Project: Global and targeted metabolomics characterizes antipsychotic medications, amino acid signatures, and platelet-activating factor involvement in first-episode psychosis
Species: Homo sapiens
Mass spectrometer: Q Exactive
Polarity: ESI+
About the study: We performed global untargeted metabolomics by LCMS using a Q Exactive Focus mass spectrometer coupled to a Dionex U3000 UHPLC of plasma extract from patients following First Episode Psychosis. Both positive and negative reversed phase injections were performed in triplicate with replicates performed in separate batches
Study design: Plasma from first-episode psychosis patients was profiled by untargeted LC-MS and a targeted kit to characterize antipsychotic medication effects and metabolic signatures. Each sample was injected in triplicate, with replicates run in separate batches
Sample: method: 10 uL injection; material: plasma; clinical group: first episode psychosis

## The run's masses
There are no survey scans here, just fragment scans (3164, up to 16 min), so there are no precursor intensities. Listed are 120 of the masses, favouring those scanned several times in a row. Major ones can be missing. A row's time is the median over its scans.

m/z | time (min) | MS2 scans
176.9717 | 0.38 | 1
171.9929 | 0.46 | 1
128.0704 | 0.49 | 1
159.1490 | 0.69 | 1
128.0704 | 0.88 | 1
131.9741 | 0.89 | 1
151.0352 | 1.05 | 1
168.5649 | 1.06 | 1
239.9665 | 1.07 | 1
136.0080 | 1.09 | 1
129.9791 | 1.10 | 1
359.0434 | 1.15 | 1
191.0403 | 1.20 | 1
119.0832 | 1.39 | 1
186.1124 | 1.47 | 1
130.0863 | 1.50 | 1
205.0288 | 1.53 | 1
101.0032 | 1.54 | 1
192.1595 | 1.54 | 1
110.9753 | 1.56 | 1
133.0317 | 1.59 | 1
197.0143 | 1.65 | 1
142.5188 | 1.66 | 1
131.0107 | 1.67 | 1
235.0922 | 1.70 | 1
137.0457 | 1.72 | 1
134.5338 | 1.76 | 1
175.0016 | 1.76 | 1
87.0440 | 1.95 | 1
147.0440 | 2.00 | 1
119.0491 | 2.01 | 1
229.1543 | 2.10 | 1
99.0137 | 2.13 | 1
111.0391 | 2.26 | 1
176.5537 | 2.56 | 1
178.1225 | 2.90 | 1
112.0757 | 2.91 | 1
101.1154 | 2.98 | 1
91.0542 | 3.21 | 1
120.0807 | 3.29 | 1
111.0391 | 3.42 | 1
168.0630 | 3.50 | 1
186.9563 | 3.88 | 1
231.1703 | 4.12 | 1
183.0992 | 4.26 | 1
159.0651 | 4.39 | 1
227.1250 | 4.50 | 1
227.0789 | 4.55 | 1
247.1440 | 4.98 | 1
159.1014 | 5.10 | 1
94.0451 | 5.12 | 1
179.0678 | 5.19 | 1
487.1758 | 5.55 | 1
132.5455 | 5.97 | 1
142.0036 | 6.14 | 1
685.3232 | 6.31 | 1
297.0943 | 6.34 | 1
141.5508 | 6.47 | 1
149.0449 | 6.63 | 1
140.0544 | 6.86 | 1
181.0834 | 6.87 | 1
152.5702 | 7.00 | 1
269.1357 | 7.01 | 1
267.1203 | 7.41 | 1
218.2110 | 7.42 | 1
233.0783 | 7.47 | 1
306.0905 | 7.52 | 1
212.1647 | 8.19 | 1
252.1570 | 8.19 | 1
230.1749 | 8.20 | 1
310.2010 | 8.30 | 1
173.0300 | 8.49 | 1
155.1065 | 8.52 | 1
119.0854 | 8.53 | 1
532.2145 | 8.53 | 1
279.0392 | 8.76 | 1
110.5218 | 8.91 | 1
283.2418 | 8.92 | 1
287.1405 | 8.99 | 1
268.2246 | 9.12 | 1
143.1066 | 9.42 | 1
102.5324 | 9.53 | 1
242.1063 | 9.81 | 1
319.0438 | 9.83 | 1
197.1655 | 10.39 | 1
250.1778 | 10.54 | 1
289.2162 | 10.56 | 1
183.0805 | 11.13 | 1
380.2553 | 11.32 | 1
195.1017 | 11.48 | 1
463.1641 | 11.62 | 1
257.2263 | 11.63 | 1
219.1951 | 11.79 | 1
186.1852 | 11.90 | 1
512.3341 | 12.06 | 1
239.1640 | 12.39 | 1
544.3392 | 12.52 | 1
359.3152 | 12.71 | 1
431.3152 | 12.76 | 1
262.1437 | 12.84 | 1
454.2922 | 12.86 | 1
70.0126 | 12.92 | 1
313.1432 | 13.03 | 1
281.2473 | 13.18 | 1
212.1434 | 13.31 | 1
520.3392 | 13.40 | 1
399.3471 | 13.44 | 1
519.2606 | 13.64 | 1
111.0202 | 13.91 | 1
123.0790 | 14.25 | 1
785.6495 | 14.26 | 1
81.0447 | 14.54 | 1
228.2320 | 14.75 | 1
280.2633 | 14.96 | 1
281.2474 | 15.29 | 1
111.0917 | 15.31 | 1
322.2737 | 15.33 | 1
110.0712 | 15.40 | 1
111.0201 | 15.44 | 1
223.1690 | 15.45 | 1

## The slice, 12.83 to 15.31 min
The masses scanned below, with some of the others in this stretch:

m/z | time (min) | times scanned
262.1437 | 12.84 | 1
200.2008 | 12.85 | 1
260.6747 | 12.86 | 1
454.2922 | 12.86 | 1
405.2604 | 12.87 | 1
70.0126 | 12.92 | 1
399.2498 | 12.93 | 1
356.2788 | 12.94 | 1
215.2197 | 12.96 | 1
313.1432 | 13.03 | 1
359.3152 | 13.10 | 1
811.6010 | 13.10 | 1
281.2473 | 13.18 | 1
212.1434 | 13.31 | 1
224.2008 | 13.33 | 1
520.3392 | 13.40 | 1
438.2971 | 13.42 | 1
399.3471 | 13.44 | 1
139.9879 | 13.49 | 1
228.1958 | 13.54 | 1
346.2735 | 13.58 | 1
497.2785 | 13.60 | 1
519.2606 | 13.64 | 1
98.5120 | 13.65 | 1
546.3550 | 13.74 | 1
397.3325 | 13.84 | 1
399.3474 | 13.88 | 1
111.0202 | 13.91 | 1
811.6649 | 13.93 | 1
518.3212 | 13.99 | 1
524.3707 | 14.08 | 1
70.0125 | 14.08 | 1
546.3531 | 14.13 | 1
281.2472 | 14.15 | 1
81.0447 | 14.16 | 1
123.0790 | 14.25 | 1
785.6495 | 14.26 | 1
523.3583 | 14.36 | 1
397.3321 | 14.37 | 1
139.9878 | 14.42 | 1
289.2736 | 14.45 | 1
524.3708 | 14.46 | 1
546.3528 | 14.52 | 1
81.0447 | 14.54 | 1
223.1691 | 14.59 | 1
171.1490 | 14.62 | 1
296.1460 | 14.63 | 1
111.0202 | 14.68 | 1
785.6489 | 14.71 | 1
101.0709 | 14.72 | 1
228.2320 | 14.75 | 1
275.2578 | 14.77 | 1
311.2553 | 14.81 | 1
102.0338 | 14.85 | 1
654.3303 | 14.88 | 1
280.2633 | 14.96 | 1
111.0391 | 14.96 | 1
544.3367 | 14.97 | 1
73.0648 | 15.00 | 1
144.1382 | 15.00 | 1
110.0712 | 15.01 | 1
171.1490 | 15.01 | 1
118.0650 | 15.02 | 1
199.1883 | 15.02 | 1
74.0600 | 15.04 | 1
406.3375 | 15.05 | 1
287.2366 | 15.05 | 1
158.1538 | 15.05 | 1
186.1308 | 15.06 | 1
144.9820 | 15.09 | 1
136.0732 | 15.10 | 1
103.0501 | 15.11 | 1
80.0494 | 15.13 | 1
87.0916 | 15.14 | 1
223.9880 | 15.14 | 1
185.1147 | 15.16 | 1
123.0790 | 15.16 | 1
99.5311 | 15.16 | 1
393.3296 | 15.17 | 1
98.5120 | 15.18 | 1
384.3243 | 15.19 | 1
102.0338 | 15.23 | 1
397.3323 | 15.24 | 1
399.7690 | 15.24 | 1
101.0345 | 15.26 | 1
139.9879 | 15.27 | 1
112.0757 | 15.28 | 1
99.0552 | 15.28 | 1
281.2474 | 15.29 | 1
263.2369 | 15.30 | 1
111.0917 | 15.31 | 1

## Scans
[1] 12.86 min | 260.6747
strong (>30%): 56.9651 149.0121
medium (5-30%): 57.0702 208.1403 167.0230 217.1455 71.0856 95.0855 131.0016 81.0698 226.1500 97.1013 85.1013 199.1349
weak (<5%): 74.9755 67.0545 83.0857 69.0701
By mass alone: 57.0702 C4H9+. No confident formula. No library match.

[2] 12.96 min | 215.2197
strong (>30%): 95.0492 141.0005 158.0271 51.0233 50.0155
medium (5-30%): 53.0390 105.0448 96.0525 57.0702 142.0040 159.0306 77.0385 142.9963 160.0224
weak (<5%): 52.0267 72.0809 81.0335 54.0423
No confident formula. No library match.

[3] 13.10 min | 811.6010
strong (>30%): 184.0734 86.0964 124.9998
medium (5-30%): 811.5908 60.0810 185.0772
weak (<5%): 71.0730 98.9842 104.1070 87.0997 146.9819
Likely the lipid PC 38:4 (C46H84NO8P, [M+H]+). What was isolated is the M+1 isotope of that ion.

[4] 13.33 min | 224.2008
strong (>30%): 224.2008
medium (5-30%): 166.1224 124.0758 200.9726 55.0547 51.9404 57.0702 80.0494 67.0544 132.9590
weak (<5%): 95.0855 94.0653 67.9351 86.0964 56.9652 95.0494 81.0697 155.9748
Likely formula C14H25NO ([M+H]+, ion C14H26NO+).
Annotated peaks:
- 55.0547 = C4H7+
- 57.0702 = C4H9+
- 67.0544 = C5H7+
- 80.0494 = C5H6N+
- 81.0697 = C6H9+
- 86.0964 = C5H12N+
- 94.0653 = C6H8N+
- 95.0494 = C6H7O+
- 95.0855 = C7H11+
- 124.0758 = C7H10NO+
- 166.1224 = C10H16NO+ loss of C4H10
- 224.2008 = precursor

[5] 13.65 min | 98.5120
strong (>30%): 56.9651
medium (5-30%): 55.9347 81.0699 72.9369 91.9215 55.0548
No confident formula. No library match.

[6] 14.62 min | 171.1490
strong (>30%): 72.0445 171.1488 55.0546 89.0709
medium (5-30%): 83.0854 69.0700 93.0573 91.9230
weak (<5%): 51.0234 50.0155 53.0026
Likely formula C9H18N2O ([M+H]+, ion C9H19N2O+).
Chance of each structure for C9H18N2O [M+H]+:
- 3-Cyclohexyl-1,1-dimethylurea, CN(C)C(=O)NC1CCCCC1 0.14
- none of these 0.86
Annotated peaks:
- 55.0546 = C4H7+
- 69.0700 = C5H9+
- 72.0445 = C3H6NO+ loss of C6H13N
- 83.0854 = C6H11+ loss of C3H8N2O
- 89.0709 = C3H9N2O+ loss of C6H10
- 171.1488 = precursor

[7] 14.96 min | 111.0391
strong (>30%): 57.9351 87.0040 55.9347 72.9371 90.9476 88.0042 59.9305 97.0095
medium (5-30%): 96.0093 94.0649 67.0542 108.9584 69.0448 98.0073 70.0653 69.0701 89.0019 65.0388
Reads as inorganic or metal-containing ion. This scan alone may not settle the call.

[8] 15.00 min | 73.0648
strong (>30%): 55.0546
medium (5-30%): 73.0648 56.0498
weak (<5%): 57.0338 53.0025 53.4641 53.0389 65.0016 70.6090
Likely formula C4H8O ([M+H]+, ion C4H9O+).
Chance of each structure for C4H8O [M+H]+:
- 2-methylpropanal, CC(C)C=O 0.26
- Butanone, CCC(C)=O 0.14
- Butanal, CCCC=O 0.13
- Tetrahydrofuran, C1CCOC1 0.05
- none of these 0.42
Annotated peaks:
- 55.0546 = C4H7+ loss of H2O
- 57.0338 = C3H5O+ loss of CH4
- 73.0648 = precursor

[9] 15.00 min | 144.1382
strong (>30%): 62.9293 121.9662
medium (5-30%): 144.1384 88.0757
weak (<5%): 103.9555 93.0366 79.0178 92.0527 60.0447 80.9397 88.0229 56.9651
Ion formula probably C8H18NO+. This spectrum alone may not be enough to confirm it. Much of the strong signal is not assigned to this ion.

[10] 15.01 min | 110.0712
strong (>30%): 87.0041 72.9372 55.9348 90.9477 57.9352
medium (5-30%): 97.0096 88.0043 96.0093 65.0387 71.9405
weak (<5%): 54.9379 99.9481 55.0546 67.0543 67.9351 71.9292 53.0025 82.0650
Reads as inorganic or metal-containing ion. This scan alone may not settle the call.

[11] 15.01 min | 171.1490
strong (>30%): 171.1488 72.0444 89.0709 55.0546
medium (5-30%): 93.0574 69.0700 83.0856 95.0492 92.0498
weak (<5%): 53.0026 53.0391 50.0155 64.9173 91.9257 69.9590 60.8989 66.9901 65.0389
Likely formula C9H18N2O ([M+H]+, ion C9H19N2O+).
Chance of each structure for C9H18N2O [M+H]+:
- 3-Cyclohexyl-1,1-dimethylurea, CN(C)C(=O)NC1CCCCC1 0.29
- none of these 0.71
Annotated peaks:
- 53.0026 = C3HO+
- 53.0391 = C4H5+
- 55.0546 = C4H7+
- 69.0700 = C5H9+
- 72.0444 = C3H6NO+ loss of C6H13N
- 83.0856 = C6H11+ loss of C3H8N2O
- 89.0709 = C3H9N2O+ loss of C6H10
- 92.0498 = C6H6N+
- 93.0574 = C6H7N+•
- 171.1488 = precursor

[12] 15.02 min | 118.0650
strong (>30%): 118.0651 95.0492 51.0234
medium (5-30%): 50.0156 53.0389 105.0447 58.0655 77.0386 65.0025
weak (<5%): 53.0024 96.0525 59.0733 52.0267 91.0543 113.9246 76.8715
Ion formula C8H8N+; adduct and structure open.

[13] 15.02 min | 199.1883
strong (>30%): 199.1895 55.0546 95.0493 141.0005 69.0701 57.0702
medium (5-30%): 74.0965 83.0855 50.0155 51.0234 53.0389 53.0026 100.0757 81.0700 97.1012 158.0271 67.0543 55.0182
Likely formula C12H23NO ([M+H]+, ion C12H24NO+). What was isolated is the M+1 isotope of that ion.

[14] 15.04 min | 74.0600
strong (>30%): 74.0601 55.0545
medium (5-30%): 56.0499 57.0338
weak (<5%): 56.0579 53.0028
Ion formula C3H8NO+; adduct and structure open. This scan alone may not settle the call.

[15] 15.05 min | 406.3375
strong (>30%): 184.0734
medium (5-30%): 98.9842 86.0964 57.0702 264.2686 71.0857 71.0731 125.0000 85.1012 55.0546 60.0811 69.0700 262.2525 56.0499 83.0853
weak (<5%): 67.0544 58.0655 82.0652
By mass alone: 86.0964 C5H12N+, 85.1012 C6H13+, 83.0853 C6H11+, 71.0857 C5H11+, 69.0700 C5H9+, 60.0811 C3H10N+, 57.0702 C4H9+, 56.0499 C3H6N+, 55.0546 C4H7+. No confident formula. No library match.

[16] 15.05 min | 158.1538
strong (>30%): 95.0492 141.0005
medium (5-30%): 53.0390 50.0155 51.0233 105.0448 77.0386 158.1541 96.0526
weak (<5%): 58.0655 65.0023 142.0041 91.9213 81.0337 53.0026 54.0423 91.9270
No confident formula. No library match.

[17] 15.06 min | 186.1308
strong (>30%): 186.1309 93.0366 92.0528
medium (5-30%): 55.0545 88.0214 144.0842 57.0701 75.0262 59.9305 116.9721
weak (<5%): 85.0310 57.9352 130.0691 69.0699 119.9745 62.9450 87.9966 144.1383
Losses from the precursor: C3H6 to 144.0842. By mass alone: 69.0699 C5H9+, 57.0701 C4H9+, 55.0545 C4H7+. No confident formula. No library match.

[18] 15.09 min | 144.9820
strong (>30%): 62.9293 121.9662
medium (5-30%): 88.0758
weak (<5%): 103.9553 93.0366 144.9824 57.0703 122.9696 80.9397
Reads as inorganic or metal-containing ion.

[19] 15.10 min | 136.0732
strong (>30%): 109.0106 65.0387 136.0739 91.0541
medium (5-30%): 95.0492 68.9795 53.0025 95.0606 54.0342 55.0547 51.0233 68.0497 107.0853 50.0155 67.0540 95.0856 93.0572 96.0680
By mass alone: 95.0606 C5H7N2+, 68.0497 C4H6N+, 67.0540 C5H7+, 55.0547 C4H7+, 54.0342 C3H4N+. No confident formula. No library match.

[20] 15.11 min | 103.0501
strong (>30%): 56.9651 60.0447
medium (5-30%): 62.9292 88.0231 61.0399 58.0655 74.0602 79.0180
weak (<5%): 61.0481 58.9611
Likely formula C3H6N2O2 ([M+H]+, ion C3H7N2O2+). Much of the strong signal is not assigned to this ion.

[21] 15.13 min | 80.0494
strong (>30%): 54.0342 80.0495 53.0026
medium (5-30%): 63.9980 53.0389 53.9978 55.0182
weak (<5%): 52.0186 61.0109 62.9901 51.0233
Ion formula C5H6N+; adduct and structure open. This scan alone may not settle the call.
Annotated peaks:
- 53.0389 = C4H5+ loss of HCN
- 54.0342 = C3H4N+ loss of C2H2
- 80.0495 = precursor

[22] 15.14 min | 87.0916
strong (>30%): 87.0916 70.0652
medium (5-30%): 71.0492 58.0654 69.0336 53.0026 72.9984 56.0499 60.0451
Likely formula C4H10N2 ([M+H]+, ion C4H11N2+).
Chance of each structure:
- Piperazine, C1CNCCN1 as [M+H]+ 0.25
- Butyronitrile, CCCC#N as [M+NH4]+ 0.04
- 3-iminobutan-2-amine, CC(=N)C(C)N as [M+H]+ 0.03
- none of these 0.68
Annotated peaks:
- 56.0499 = C3H6N+ loss of CH5N
- 58.0654 = C3H8N+ loss of CH3N
- 70.0652 = C4H8N+ loss of NH3
- 87.0916 = precursor

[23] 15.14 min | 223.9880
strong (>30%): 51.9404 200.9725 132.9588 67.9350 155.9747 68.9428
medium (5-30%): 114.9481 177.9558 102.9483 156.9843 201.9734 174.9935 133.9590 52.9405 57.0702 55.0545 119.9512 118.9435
Reads as inorganic or metal-containing ion.

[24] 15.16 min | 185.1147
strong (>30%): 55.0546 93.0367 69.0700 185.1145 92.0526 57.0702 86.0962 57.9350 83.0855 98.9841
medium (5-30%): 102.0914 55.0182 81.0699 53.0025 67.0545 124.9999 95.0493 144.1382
By mass alone: 57.0702 C4H9+. No confident formula. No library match.

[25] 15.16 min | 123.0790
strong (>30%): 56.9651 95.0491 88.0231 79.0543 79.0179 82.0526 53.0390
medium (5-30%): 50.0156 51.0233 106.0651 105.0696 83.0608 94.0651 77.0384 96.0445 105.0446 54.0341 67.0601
Losses from the precursor: H2O to 105.0696, C2H6O to 77.0384. By mass alone: 105.0696 C8H9+, 94.0651 C6H8N+, 83.0608 C4H7N2+, 79.0543 C6H7+, 79.0179 C5H3O+, 77.0384 C6H5+, 54.0341 C3H4N+, 53.0390 C4H5+, 51.0233 C4H3+. No confident formula. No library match.

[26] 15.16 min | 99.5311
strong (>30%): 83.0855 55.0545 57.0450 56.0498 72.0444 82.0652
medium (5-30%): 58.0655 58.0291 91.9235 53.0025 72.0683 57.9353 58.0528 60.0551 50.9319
No confident formula. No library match.

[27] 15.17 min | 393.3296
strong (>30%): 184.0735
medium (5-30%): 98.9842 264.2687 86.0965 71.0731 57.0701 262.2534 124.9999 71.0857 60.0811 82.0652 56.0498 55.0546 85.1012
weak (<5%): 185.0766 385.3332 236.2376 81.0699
By mass alone: 86.0965 C5H12N+, 85.1012 C6H13+, 82.0652 C5H8N+, 71.0857 C5H11+, 60.0811 C3H10N+, 57.0701 C4H9+, 56.0498 C3H6N+, 55.0546 C4H7+. No confident formula. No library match.

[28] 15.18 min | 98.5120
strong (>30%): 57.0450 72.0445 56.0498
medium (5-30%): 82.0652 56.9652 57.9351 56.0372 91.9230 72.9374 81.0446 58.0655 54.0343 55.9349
No confident formula. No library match.

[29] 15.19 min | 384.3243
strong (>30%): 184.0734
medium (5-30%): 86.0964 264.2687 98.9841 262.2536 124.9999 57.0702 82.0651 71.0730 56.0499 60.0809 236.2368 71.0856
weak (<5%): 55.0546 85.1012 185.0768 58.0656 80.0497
By mass alone: 86.0964 C5H12N+, 82.0651 C5H8N+, 71.0856 C5H11+, 60.0809 C3H10N+, 57.0702 C4H9+, 56.0499 C3H6N+. No confident formula. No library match.

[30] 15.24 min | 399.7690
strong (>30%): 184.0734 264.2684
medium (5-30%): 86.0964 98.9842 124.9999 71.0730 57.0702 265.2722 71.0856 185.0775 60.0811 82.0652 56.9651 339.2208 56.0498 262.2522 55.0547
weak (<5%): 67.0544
By mass alone: 86.0964 C5H12N+, 82.0652 C5H8N+, 71.0856 C5H11+, 60.0811 C3H10N+, 57.0702 C4H9+, 56.0498 C3H6N+, 55.0547 C4H7+. No confident formula. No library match.

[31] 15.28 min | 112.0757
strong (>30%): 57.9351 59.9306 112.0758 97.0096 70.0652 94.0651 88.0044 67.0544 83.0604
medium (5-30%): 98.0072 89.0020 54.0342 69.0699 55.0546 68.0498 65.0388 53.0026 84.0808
Likely formula C6H9NO ([M+H]+, ion C6H10NO+). Much of the strong signal is not assigned to this ion.

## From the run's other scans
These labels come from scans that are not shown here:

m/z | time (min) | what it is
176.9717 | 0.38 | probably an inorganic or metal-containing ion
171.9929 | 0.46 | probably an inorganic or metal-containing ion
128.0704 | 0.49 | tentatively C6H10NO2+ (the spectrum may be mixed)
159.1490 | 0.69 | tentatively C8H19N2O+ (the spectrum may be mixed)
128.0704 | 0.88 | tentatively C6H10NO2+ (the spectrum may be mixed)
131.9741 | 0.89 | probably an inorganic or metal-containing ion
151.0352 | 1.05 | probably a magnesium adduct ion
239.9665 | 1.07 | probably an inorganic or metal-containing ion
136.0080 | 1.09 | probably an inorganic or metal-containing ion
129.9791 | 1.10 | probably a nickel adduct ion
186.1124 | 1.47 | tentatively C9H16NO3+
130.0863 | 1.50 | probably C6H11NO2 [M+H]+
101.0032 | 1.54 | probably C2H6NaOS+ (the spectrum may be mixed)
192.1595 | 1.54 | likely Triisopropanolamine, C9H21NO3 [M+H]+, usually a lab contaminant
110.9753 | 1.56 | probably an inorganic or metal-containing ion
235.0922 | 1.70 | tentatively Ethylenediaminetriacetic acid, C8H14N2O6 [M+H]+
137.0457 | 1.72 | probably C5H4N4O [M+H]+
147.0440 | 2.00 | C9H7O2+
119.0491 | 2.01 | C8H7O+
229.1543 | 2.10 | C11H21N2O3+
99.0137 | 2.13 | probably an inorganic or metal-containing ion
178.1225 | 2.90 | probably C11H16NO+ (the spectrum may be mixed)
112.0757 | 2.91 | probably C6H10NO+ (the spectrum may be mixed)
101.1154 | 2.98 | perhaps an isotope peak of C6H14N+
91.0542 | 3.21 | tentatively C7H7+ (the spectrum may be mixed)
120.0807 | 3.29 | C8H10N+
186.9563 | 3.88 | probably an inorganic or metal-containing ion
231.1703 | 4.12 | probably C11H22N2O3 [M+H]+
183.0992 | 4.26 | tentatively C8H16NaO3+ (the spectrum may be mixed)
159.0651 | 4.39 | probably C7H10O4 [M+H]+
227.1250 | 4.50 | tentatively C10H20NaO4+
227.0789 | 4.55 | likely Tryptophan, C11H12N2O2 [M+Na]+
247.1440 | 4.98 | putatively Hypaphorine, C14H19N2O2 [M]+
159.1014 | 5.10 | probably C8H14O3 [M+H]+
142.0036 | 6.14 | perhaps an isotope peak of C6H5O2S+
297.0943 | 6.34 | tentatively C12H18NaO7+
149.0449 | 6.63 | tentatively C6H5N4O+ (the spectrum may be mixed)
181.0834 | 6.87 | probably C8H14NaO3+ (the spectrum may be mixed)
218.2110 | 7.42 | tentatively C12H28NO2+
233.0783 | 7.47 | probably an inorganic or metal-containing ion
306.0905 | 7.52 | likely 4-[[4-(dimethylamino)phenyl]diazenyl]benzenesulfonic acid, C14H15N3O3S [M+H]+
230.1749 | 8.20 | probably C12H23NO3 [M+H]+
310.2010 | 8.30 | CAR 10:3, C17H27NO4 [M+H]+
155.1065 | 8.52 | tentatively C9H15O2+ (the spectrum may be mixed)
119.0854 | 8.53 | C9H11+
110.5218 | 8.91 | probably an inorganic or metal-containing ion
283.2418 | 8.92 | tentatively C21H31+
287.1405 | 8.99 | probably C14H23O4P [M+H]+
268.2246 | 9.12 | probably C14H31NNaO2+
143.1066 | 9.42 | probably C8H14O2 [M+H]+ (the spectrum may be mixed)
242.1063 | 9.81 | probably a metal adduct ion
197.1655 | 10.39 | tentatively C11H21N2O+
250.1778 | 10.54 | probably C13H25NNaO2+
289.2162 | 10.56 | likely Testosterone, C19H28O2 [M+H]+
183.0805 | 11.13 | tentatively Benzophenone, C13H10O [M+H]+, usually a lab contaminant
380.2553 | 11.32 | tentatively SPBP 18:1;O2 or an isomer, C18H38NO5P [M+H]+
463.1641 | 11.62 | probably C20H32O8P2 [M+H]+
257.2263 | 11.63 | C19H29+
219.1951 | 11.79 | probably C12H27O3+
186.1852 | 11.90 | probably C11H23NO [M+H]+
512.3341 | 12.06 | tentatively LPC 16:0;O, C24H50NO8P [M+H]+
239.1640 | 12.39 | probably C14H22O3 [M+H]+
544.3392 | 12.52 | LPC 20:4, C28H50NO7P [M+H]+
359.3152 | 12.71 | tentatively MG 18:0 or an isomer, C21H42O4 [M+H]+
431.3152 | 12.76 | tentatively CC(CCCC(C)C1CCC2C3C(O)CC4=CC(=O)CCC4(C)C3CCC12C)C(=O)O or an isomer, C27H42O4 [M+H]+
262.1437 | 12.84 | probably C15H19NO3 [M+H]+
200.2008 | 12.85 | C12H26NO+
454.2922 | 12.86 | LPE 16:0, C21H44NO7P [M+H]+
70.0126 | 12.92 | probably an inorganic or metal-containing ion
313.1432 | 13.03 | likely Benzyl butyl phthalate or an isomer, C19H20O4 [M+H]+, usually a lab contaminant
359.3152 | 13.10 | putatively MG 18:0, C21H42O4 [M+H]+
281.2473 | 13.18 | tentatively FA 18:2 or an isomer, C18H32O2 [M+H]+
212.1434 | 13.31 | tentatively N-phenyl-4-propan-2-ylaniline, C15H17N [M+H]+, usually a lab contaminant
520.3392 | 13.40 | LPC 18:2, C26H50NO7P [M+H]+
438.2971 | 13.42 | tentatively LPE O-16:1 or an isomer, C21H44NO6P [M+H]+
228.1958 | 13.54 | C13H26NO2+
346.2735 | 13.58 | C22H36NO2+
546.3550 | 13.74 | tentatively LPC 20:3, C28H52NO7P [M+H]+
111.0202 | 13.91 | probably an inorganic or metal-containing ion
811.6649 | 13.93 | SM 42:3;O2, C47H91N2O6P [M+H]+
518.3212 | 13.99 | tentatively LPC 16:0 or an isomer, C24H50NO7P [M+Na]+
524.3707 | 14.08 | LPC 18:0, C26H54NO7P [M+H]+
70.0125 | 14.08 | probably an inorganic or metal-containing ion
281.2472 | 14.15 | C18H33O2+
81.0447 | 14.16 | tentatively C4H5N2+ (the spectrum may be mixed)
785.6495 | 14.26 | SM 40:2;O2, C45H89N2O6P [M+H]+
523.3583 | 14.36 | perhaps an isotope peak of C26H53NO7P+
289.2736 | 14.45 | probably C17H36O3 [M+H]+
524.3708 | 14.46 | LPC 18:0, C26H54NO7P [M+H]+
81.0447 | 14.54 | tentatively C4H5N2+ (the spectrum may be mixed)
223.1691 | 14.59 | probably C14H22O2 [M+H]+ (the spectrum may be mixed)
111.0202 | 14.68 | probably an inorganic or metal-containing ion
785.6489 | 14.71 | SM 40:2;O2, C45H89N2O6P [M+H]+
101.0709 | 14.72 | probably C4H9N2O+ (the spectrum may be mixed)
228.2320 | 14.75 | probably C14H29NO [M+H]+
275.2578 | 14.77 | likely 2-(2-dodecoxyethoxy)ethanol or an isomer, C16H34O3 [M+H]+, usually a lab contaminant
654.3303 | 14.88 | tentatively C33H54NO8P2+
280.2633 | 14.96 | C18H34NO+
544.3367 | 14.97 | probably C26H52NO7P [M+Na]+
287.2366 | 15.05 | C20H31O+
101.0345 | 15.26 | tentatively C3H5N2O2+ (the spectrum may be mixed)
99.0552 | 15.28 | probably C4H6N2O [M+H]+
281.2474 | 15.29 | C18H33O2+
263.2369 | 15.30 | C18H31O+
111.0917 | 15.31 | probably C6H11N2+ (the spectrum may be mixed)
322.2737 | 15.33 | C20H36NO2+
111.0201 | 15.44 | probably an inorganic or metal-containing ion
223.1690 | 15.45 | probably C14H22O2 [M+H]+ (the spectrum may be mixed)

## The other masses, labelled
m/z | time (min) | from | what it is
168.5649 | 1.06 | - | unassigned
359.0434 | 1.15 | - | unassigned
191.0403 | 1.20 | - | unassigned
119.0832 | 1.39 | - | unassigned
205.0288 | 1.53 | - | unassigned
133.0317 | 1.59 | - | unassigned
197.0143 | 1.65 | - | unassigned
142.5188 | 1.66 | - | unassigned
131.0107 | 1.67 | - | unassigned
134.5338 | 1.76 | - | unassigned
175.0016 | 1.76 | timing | probably [M+K]+ of the molecule that gives 137.0457 (C5H4N4O)
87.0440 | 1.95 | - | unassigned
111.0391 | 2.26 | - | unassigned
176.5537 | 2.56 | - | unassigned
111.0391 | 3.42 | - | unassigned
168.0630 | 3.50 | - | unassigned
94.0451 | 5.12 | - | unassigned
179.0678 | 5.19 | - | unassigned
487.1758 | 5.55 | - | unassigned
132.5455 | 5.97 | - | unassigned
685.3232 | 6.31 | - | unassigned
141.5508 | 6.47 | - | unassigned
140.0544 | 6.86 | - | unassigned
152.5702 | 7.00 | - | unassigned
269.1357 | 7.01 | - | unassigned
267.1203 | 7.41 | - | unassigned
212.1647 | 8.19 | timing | probably [M+H-H2O]+ of the molecule that gives 230.1749 (C12H23NO3)
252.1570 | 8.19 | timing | probably [M+Na]+ of the molecule that gives 230.1749 (C12H23NO3)
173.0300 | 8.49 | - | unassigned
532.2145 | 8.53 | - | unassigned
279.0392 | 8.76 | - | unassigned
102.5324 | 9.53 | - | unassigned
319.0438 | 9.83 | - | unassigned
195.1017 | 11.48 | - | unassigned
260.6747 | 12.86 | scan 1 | unassigned
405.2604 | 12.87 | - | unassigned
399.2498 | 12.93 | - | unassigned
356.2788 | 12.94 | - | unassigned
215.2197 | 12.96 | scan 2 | unassigned
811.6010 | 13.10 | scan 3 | perhaps an isotope peak of C46H85NO8P+
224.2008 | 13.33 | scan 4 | probably C14H25NO [M+H]+
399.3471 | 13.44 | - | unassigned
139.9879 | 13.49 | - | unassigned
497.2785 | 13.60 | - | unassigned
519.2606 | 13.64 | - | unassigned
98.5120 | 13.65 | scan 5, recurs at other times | unassigned (perhaps background, or a peak's tail)
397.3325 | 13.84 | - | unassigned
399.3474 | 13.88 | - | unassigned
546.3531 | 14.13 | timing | probably [M+Na]+ of the molecule that gives 524.3707 (LPC 18:0)
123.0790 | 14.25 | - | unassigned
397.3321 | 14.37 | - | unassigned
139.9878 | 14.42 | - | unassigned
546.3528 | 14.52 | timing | probably [M+Na]+ of the molecule that gives 524.3708 (LPC 18:0)
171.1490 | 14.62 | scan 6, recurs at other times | probably C9H18N2O [M+H]+ (perhaps background, or a peak's tail)
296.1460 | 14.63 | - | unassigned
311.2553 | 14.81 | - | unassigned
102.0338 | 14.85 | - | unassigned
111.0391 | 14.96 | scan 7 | probably an inorganic or metal-containing ion
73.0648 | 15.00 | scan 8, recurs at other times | probably C4H8O [M+H]+ (perhaps background, or a peak's tail)
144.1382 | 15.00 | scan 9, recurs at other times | tentatively C8H18NO+ (the spectrum may be mixed) (perhaps background, or a peak's tail)
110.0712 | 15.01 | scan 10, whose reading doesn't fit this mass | unassigned
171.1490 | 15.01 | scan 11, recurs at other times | probably C9H18N2O [M+H]+ (perhaps background, or a peak's tail)
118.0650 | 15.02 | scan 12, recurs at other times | probably C8H8N+ (perhaps background, or a peak's tail)
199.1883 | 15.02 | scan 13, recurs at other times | perhaps an isotope peak of C12H24NO+ (perhaps background, or a peak's tail)
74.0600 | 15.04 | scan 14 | probably C3H8NO+
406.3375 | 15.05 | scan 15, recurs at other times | unassigned (perhaps background, or a peak's tail)
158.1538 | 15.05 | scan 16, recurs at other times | unassigned (perhaps background, or a peak's tail)
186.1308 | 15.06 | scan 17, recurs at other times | unassigned (perhaps background, or a peak's tail)
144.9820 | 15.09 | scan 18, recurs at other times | probably an inorganic or metal-containing ion (perhaps background, or a peak's tail)
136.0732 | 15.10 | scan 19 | unassigned
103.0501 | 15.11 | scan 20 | probably C3H6N2O2 [M+H]+ (the spectrum may be mixed)
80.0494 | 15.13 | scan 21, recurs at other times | probably C5H6N+ (perhaps background, or a peak's tail)
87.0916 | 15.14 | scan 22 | probably C4H10N2 [M+H]+
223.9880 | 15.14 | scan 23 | probably an inorganic or metal-containing ion
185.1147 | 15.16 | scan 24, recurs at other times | unassigned (perhaps background, or a peak's tail)
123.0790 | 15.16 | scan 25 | unassigned
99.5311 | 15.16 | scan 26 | unassigned
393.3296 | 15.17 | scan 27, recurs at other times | unassigned (perhaps background, or a peak's tail)
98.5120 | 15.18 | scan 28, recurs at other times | unassigned (perhaps background, or a peak's tail)
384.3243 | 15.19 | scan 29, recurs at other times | unassigned (perhaps background, or a peak's tail)
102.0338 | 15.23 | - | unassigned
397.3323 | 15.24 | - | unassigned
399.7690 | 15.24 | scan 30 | unassigned
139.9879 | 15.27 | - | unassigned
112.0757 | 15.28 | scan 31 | probably C6H9NO [M+H]+ (the spectrum may be mixed)
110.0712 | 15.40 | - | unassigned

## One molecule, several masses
- At 1.72 min, 2 masses probably come from one molecule, C5H4N4O: 137.0457 [M+H]+ and 175.0016 [M+K]+.
- At 8.20 min, 3 masses probably come from one molecule, C12H23NO3: 230.1749 [M+H]+, 252.1570 [M+Na]+ and 212.1647 [M+H-H2O]+.
- At 14.08 min, 2 masses probably come from one molecule, LPC 18:0 (C26H54NO7P): 524.3707 [M+H]+ and 546.3531 [M+Na]+.
- At 14.46 min, 2 masses probably come from one molecule, LPC 18:0 (C26H54NO7P): 524.3708 [M+H]+ and 546.3528 [M+Na]+.